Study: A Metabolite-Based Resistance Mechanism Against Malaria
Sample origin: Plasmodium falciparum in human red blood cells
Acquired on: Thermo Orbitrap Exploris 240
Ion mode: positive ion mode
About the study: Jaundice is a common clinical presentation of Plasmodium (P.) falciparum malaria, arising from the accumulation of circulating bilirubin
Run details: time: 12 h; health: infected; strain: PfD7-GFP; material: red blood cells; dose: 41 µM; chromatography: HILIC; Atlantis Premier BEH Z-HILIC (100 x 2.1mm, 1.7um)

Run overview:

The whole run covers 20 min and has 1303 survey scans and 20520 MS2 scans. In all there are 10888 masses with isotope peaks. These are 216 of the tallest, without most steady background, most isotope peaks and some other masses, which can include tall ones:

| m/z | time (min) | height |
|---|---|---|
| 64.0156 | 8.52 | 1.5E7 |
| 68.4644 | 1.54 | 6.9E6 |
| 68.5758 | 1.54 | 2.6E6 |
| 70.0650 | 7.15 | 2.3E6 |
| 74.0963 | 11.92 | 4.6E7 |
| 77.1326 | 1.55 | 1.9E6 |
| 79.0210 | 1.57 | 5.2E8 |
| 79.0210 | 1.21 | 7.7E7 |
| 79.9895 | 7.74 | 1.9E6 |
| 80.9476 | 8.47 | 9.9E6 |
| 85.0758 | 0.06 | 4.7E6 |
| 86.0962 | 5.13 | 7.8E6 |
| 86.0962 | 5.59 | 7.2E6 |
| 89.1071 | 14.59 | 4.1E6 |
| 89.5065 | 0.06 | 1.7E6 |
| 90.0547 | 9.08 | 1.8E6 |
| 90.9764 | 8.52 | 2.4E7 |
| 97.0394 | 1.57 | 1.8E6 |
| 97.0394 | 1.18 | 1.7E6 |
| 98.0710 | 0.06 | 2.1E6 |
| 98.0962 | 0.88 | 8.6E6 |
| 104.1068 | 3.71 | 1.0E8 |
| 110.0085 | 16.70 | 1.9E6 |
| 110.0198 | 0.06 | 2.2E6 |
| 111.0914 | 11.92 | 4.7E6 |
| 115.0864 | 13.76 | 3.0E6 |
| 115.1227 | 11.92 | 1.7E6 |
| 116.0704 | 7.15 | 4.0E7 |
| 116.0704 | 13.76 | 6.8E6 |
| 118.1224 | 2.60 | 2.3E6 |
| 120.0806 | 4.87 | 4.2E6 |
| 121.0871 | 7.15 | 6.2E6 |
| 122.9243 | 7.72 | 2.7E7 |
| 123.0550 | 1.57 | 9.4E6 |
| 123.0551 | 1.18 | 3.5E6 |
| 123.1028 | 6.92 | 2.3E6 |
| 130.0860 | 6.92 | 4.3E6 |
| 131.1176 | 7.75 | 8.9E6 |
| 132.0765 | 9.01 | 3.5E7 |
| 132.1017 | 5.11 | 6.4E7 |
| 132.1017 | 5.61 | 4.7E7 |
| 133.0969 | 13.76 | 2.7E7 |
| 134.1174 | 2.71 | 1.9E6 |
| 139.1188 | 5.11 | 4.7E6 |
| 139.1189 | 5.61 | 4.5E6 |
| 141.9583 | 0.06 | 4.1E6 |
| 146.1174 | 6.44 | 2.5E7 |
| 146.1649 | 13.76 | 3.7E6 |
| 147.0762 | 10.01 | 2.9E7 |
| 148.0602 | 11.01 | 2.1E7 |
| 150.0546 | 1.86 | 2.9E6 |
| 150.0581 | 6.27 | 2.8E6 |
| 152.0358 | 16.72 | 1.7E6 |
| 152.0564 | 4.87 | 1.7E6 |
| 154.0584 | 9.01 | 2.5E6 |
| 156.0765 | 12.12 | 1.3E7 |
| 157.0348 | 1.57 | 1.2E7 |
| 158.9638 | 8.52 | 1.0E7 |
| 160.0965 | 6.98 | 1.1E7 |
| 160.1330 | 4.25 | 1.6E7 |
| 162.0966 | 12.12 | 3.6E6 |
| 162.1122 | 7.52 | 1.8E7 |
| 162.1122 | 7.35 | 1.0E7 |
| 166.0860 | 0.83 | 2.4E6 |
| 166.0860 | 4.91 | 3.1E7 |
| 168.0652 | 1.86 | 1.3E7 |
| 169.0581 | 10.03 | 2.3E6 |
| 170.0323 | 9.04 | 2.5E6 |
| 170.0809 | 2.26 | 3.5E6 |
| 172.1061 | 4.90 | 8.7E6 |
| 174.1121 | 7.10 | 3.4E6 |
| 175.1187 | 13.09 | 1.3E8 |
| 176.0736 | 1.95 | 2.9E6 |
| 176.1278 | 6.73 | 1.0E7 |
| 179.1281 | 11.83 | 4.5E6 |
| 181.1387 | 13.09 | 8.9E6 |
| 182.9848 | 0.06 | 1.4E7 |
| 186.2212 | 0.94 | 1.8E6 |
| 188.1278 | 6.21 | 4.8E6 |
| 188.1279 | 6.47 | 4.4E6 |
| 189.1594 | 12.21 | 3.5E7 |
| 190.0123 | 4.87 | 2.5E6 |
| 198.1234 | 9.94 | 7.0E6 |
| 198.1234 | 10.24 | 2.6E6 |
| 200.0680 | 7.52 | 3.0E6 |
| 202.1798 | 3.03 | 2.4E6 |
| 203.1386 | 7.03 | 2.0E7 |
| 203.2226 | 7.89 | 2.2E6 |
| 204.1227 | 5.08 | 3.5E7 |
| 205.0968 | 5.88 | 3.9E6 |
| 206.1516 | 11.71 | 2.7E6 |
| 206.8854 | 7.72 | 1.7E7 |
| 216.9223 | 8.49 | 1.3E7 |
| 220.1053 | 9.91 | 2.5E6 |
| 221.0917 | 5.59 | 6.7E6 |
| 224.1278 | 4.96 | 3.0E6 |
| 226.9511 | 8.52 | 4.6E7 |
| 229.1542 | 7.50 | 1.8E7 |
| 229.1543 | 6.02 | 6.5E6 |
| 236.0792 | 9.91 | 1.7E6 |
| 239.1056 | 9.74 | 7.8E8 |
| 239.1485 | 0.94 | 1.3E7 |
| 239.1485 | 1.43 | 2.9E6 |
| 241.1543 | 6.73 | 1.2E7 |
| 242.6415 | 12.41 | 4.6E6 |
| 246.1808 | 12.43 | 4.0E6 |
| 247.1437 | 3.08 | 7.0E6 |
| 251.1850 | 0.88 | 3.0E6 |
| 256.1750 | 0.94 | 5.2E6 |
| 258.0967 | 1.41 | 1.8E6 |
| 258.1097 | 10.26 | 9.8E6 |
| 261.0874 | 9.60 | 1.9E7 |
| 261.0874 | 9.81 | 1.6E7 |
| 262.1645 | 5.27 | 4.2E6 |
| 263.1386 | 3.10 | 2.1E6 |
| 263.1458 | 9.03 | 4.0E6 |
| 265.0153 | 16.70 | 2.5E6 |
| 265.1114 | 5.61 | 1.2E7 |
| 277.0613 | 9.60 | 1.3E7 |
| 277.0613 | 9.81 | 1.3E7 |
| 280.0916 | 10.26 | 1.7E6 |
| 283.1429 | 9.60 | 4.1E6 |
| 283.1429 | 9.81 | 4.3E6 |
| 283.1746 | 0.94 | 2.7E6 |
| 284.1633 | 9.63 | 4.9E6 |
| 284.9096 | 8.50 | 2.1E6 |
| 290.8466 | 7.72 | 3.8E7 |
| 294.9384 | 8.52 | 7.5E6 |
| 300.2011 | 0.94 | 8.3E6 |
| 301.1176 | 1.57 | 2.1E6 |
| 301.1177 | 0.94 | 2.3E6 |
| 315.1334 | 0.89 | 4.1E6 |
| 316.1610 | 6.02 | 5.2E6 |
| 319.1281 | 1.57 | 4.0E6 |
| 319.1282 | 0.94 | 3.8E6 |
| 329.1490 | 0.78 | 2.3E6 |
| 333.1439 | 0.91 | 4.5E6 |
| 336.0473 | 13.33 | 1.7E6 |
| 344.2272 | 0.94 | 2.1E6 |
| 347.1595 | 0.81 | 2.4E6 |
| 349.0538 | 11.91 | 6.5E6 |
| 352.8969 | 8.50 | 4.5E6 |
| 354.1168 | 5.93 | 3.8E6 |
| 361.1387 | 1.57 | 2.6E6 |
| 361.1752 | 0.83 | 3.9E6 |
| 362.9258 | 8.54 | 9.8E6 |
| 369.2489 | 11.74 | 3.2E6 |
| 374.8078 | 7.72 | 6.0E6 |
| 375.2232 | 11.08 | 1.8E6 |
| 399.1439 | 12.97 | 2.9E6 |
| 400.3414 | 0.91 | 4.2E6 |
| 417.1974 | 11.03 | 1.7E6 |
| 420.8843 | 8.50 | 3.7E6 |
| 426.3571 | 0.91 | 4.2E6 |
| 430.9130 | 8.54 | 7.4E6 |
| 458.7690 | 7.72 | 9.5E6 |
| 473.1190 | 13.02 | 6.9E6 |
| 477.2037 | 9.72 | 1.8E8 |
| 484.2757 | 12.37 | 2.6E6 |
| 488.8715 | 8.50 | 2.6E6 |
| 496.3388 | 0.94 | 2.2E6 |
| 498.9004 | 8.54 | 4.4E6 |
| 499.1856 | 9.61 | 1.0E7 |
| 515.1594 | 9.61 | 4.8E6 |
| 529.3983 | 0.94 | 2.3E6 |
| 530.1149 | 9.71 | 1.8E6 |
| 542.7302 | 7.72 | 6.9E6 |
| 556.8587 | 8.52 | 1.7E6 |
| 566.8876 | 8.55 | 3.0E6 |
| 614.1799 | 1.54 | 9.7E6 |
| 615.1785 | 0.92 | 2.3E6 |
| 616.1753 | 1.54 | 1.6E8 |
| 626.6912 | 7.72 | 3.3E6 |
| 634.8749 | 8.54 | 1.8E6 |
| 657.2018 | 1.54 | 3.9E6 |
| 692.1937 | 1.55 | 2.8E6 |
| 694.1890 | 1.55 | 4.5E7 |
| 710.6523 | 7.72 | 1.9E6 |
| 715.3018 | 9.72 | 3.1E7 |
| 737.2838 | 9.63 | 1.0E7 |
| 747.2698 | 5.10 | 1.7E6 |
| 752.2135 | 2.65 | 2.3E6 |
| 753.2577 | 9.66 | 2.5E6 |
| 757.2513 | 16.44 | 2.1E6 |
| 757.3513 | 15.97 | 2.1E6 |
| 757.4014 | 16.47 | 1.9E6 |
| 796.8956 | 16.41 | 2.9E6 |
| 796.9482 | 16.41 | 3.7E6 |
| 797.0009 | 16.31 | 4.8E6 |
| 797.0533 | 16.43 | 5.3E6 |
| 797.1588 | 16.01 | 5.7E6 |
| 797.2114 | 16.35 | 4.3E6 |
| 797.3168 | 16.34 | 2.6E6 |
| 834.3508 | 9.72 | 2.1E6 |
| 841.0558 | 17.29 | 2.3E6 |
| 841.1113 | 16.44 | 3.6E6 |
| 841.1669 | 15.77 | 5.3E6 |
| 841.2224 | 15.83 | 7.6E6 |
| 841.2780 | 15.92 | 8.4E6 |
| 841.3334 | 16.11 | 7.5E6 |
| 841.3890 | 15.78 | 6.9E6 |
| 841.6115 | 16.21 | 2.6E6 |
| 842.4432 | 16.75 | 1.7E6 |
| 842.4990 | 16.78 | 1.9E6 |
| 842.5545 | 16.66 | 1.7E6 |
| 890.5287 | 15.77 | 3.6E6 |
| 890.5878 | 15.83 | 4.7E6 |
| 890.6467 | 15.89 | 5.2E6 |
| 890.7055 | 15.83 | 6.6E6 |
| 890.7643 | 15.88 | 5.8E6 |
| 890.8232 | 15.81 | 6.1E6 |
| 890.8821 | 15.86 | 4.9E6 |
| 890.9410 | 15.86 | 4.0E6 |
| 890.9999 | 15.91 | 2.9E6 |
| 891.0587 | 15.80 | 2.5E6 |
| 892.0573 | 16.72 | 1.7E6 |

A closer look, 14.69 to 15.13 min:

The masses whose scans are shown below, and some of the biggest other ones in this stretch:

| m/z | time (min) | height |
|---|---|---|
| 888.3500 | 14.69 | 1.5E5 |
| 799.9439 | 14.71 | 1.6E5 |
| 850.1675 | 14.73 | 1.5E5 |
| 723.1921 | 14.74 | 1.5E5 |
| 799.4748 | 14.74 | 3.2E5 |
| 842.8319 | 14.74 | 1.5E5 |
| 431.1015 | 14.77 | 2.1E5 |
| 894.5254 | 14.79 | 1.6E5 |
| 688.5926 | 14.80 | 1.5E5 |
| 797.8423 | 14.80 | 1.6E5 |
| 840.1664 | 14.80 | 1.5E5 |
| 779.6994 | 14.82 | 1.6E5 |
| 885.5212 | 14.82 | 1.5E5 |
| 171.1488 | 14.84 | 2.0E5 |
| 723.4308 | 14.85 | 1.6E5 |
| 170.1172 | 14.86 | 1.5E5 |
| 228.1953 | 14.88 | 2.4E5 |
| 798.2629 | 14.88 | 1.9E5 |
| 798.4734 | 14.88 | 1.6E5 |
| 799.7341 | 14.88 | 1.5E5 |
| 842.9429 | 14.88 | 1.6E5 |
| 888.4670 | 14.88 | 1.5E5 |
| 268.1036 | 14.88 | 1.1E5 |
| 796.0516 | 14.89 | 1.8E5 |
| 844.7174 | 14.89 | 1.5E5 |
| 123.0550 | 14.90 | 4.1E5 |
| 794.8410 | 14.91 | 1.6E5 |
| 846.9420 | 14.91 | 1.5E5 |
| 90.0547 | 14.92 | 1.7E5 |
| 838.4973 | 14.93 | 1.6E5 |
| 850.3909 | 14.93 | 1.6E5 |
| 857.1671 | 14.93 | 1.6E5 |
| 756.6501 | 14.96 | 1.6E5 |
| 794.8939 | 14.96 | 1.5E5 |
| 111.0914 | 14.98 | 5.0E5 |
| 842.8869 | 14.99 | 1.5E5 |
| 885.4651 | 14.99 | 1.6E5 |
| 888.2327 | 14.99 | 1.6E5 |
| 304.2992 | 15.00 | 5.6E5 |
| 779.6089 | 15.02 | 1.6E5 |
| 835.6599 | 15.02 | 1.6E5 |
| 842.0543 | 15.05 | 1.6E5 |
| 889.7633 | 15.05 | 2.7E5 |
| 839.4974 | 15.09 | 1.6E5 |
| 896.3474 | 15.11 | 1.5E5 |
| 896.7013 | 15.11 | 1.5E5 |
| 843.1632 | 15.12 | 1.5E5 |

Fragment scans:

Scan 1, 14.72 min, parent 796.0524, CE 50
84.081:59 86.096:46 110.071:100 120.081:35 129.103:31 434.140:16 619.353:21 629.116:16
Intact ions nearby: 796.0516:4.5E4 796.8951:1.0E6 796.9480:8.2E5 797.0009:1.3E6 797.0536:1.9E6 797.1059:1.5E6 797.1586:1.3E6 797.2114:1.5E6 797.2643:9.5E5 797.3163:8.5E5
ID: Small ions: 120.081 C8H10N+, 110.071 C5H8N3+, 86.096 C5H12N+, 84.081 C5H10N+. The spectrum may be mixed.

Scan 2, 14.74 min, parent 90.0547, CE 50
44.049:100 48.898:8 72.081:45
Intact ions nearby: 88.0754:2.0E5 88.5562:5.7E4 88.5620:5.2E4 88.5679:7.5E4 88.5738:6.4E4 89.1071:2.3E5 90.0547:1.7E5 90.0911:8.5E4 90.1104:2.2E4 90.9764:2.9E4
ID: Ion C3H8NO2+, likely [M+H]+ of C3H7NO2; structure open.
Peaks:
44.049 C2H6N+ (CH2O2 lost)
Chance of each structure for C3H7NO2 [M+H]+:
14% beta-Alanine, NCCC(=O)O
86% not listed

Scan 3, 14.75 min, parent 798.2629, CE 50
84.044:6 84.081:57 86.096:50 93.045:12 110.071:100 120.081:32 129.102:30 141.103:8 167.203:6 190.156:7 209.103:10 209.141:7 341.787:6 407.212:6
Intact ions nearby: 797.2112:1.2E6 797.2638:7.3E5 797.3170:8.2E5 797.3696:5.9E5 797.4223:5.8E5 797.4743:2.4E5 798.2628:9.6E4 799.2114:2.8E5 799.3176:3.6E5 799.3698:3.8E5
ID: Small ions: 129.102 C6H13N2O+, 120.081 C8H10N+, 110.071 C5H8N3+, 93.045 C5H5N2+, 86.096 C5H12N+, 84.081 C5H10N+, 84.044 C4H6NO+. The spectrum may be mixed.

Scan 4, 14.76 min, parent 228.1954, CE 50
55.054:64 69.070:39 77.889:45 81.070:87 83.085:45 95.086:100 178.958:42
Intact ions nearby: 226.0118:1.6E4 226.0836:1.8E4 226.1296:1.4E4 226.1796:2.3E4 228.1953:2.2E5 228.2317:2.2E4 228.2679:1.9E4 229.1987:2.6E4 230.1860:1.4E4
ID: Ion formula C13H26NO2+; adduct and structure open.
Peaks:
95.086 C7H11+
83.085 C6H11+
81.070 C6H9+
69.070 C5H9+
55.054 C4H7+

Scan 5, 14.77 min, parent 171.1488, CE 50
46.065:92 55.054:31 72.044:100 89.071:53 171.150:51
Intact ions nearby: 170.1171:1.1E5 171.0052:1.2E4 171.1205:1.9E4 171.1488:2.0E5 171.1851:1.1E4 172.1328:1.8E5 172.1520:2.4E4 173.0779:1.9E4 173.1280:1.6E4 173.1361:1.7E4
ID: [M+H]+ of C9H18N2O: 3-Cyclohexyl-1,1-dimethylurea, CN(C)C(=O)NC1CCCCC1. Likely class: Organic carbonic acids and derivatives.
Peaks:
171.150 C9H19N2O+ (precursor)
89.071 C3H9N2O+ (C6H10 lost)
72.044 C3H6NO+ (C6H13N lost)
55.054 C4H7+
46.065 C2H8N+
Chance of each structure for C9H18N2O [M+H]+:
92% 3-Cyclohexyl-1,1-dimethylurea, CN(C)C(=O)NC1CCCCC1
8% not listed

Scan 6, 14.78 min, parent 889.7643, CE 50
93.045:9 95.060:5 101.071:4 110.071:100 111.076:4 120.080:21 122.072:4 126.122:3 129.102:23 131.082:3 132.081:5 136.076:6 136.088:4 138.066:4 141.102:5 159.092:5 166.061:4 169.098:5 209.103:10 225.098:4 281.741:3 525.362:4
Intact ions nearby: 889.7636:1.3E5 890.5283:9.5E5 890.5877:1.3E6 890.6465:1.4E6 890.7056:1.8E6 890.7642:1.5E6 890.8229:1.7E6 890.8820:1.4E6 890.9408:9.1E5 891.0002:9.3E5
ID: Small ions: 141.102 C7H13N2O+, 136.076 C8H10NO+, 129.102 C6H13N2O+, 120.080 C8H10N+, 110.071 C5H8N3+, 95.060 C5H7N2+, 93.045 C5H5N2+. The spectrum may be mixed.

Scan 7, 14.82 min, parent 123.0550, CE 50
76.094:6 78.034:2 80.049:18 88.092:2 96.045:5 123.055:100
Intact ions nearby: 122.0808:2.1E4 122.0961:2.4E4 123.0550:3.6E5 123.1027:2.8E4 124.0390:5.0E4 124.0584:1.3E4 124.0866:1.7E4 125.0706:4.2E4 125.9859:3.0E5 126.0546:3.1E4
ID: Ion C6H7N2O+, likely [M+H]+ of C6H6N2O; structure open.
Peaks:
123.055 C6H7N2O+ (precursor)
96.045 C5H6NO+ (HCN lost)
80.049 C5H6N+ (HNCO lost)
78.034 C5H4N+ (CH3NO lost)
Chance of each structure for C6H6N2O [M+H]+:
48% Nicotinamide, NC(=O)c1cccnc1
12% Isonicotinamide, NC(=O)c1ccncc1
40% not listed

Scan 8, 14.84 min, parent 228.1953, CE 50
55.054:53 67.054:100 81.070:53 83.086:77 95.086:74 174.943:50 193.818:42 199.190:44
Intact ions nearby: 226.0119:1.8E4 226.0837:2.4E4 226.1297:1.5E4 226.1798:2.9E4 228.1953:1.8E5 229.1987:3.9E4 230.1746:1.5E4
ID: Ion formula C13H26NO2+; adduct and structure open.
Peaks:
95.086 C7H11+
83.086 C6H11+
81.070 C6H9+
67.054 C5H7+
55.054 C4H7+

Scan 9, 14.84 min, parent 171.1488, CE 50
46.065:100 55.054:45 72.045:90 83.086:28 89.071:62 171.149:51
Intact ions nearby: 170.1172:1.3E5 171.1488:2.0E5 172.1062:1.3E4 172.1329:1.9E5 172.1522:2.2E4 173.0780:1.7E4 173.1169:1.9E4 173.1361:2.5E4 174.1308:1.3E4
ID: [M+H]+ of C9H18N2O: 3-Cyclohexyl-1,1-dimethylurea, CN(C)C(=O)NC1CCCCC1. Likely class: Organic carbonic acids and derivatives.
Peaks:
171.149 C9H19N2O+ (precursor)
89.071 C3H9N2O+ (C6H10 lost)
83.086 C6H11+ (piece *C1CCCCC1)
72.045 C3H6NO+ (C6H13N lost)
55.054 C4H7+
46.065 C2H8N+
Chance of each structure for C9H18N2O [M+H]+:
92% 3-Cyclohexyl-1,1-dimethylurea, CN(C)C(=O)NC1CCCCC1
8% not listed

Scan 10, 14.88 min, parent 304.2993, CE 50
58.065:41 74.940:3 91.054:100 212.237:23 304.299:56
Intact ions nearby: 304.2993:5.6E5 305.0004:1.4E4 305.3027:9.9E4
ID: [M]+ of C21H38N: Benzododecinium, CCCCCCCCCCCC[N+](C)(C)Cc1ccccc1, or an isomer much like it. Likely class: Benzene and substituted derivatives.
Peaks:
304.299 C21H38N+ (precursor)
212.237 C14H30N+ (C7H8 lost)
91.054 C7H7+
58.065 C3H8N+

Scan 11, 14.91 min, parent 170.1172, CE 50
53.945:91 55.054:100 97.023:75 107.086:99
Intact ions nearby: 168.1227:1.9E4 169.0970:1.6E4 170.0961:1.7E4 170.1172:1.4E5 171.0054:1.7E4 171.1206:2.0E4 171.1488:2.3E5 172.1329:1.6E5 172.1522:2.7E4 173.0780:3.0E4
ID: Ion formula C9H16NO2+; adduct and structure open.
Peaks:
107.086 C8H11+ (CH5NO2 lost)
55.054 C4H7+

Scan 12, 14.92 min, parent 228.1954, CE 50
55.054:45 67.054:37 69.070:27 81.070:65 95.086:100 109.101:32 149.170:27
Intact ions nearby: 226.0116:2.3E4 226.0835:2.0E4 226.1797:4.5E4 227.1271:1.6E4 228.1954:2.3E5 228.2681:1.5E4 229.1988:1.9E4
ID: Ion formula C13H26NO2+; adduct and structure open.
Peaks:
109.101 C8H13+
95.086 C7H11+
81.070 C6H9+
69.070 C5H9+
67.054 C5H7+
55.054 C4H7+

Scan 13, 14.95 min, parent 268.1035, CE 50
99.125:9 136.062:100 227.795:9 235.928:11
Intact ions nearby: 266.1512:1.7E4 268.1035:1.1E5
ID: Ion formula C10H14N5O4+; adduct and structure open.
Peaks:
136.062 C5H6N5+
Chance of each structure for C10H13N5O4 [M+H]+:
15% 2-(hydroxymethyl)-5-(2-imino-1H-purin-9-yl)oxolane-3,4-diol, N=c1nc2c(c[nH]1)ncn2C1OC(CO)C(O)C1O
5% Adenosine, Nc1ncnc2c1ncn2C1OC(CO)C(O)C1O
5% 2-(6-aminopurin-9-yl)oxane-3,4,5-triol, Nc1ncnc2c1ncn2C1OCC(O)C(O)C1O
75% not listed

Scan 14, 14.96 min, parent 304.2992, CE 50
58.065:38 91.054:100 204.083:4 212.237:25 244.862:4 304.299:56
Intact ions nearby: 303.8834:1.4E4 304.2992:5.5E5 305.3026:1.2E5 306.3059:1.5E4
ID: [M]+ of C21H38N: Benzododecinium, CCCCCCCCCCCC[N+](C)(C)Cc1ccccc1, or an isomer much like it. Likely class: Benzene and substituted derivatives.
Peaks:
304.299 C21H38N+ (precursor)
212.237 C14H30N+ (C7H8 lost)
91.054 C7H7+
58.065 C3H8N+

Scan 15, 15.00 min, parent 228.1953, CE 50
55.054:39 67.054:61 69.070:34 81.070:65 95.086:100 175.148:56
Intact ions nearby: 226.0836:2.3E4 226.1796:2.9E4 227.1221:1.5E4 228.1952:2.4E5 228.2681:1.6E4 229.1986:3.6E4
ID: Ion formula C13H26NO2+; adduct and structure open.
Peaks:
175.148 C13H19+ (2 H2O + NH3 lost)
95.086 C7H11+
81.070 C6H9+
69.070 C5H9+
67.054 C5H7+
55.054 C4H7+

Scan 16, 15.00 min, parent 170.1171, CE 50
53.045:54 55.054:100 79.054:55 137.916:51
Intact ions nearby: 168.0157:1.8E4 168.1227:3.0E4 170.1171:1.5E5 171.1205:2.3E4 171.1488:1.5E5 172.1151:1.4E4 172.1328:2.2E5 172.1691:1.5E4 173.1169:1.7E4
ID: Ion formula C9H16NO2+; adduct and structure open.
Peaks:
79.054 C6H7+ (C3H9NO2 lost)
55.054 C4H7+

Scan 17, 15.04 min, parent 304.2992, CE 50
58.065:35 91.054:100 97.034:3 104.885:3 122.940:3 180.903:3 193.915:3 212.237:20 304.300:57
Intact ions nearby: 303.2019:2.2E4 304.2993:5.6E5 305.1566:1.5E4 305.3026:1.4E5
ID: [M]+ of C21H38N: Benzododecinium, CCCCCCCCCCCC[N+](C)(C)Cc1ccccc1, or an isomer much like it. Likely class: Benzene and substituted derivatives.
Peaks:
304.300 C21H38N+ (precursor)
212.237 C14H30N+ (C7H8 lost)
91.054 C7H7+
58.065 C3H8N+

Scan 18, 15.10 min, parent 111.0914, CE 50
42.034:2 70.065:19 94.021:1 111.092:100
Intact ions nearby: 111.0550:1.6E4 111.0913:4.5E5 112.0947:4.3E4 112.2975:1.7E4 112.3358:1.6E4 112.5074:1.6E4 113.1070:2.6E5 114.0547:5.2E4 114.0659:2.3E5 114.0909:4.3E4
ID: Ion formula C6H11N2+; adduct and structure open.
Peaks:
111.092 C6H11N2+ (precursor)
70.065 C4H8N+ (C2H3N lost)
42.034 C2H4N+ (C4H7N lost)

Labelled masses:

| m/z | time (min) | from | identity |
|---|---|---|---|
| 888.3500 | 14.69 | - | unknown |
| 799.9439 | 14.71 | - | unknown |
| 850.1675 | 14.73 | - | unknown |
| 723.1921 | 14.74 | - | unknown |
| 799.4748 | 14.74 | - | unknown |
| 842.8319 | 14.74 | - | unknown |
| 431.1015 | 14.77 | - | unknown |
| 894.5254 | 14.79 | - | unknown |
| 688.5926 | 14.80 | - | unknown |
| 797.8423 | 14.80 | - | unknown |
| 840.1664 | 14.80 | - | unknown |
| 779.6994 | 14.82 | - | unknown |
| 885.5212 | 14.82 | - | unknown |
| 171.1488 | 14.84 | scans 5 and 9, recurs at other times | 3-Cyclohexyl-1,1-dimethylurea, C9H18N2O [M+H]+ (perhaps background, or a peak's tail) |
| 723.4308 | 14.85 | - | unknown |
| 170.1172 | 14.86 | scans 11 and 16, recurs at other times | C9H16NO2+ (perhaps background, or a peak's tail) |
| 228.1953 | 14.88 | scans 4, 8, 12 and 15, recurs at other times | C13H26NO2+ (perhaps background, or a peak's tail) |
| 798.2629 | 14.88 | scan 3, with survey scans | probably an isotope peak of 796.2625 |
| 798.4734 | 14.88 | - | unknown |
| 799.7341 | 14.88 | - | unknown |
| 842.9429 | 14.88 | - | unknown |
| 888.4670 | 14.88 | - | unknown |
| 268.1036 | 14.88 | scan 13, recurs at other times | C10H14N5O4+ (perhaps background, or a peak's tail) |
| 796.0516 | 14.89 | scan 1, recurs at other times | unknown (perhaps background, or a peak's tail) |
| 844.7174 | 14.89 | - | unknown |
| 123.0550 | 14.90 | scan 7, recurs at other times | probably C6H6N2O [M+H]+ (perhaps background, or a peak's tail) |
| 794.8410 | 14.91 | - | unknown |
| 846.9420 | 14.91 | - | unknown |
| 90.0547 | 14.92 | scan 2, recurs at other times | probably C3H7NO2 [M+H]+ (perhaps background, or a peak's tail) |
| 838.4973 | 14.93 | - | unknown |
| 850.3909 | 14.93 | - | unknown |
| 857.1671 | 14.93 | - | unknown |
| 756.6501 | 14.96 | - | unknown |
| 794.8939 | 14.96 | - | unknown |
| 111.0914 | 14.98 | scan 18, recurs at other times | C6H11N2+ (perhaps background, or a peak's tail) |
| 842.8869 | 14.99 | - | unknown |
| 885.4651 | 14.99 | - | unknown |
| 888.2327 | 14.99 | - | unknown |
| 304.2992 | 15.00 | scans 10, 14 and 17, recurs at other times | Benzododecinium or an isomer, C21H38N [M]+, usually a lab contaminant (perhaps background, or a peak's tail) |
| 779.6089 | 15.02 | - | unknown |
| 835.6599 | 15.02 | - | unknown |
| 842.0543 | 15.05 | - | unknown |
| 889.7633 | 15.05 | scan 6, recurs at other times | unknown (perhaps background, or a peak's tail) |
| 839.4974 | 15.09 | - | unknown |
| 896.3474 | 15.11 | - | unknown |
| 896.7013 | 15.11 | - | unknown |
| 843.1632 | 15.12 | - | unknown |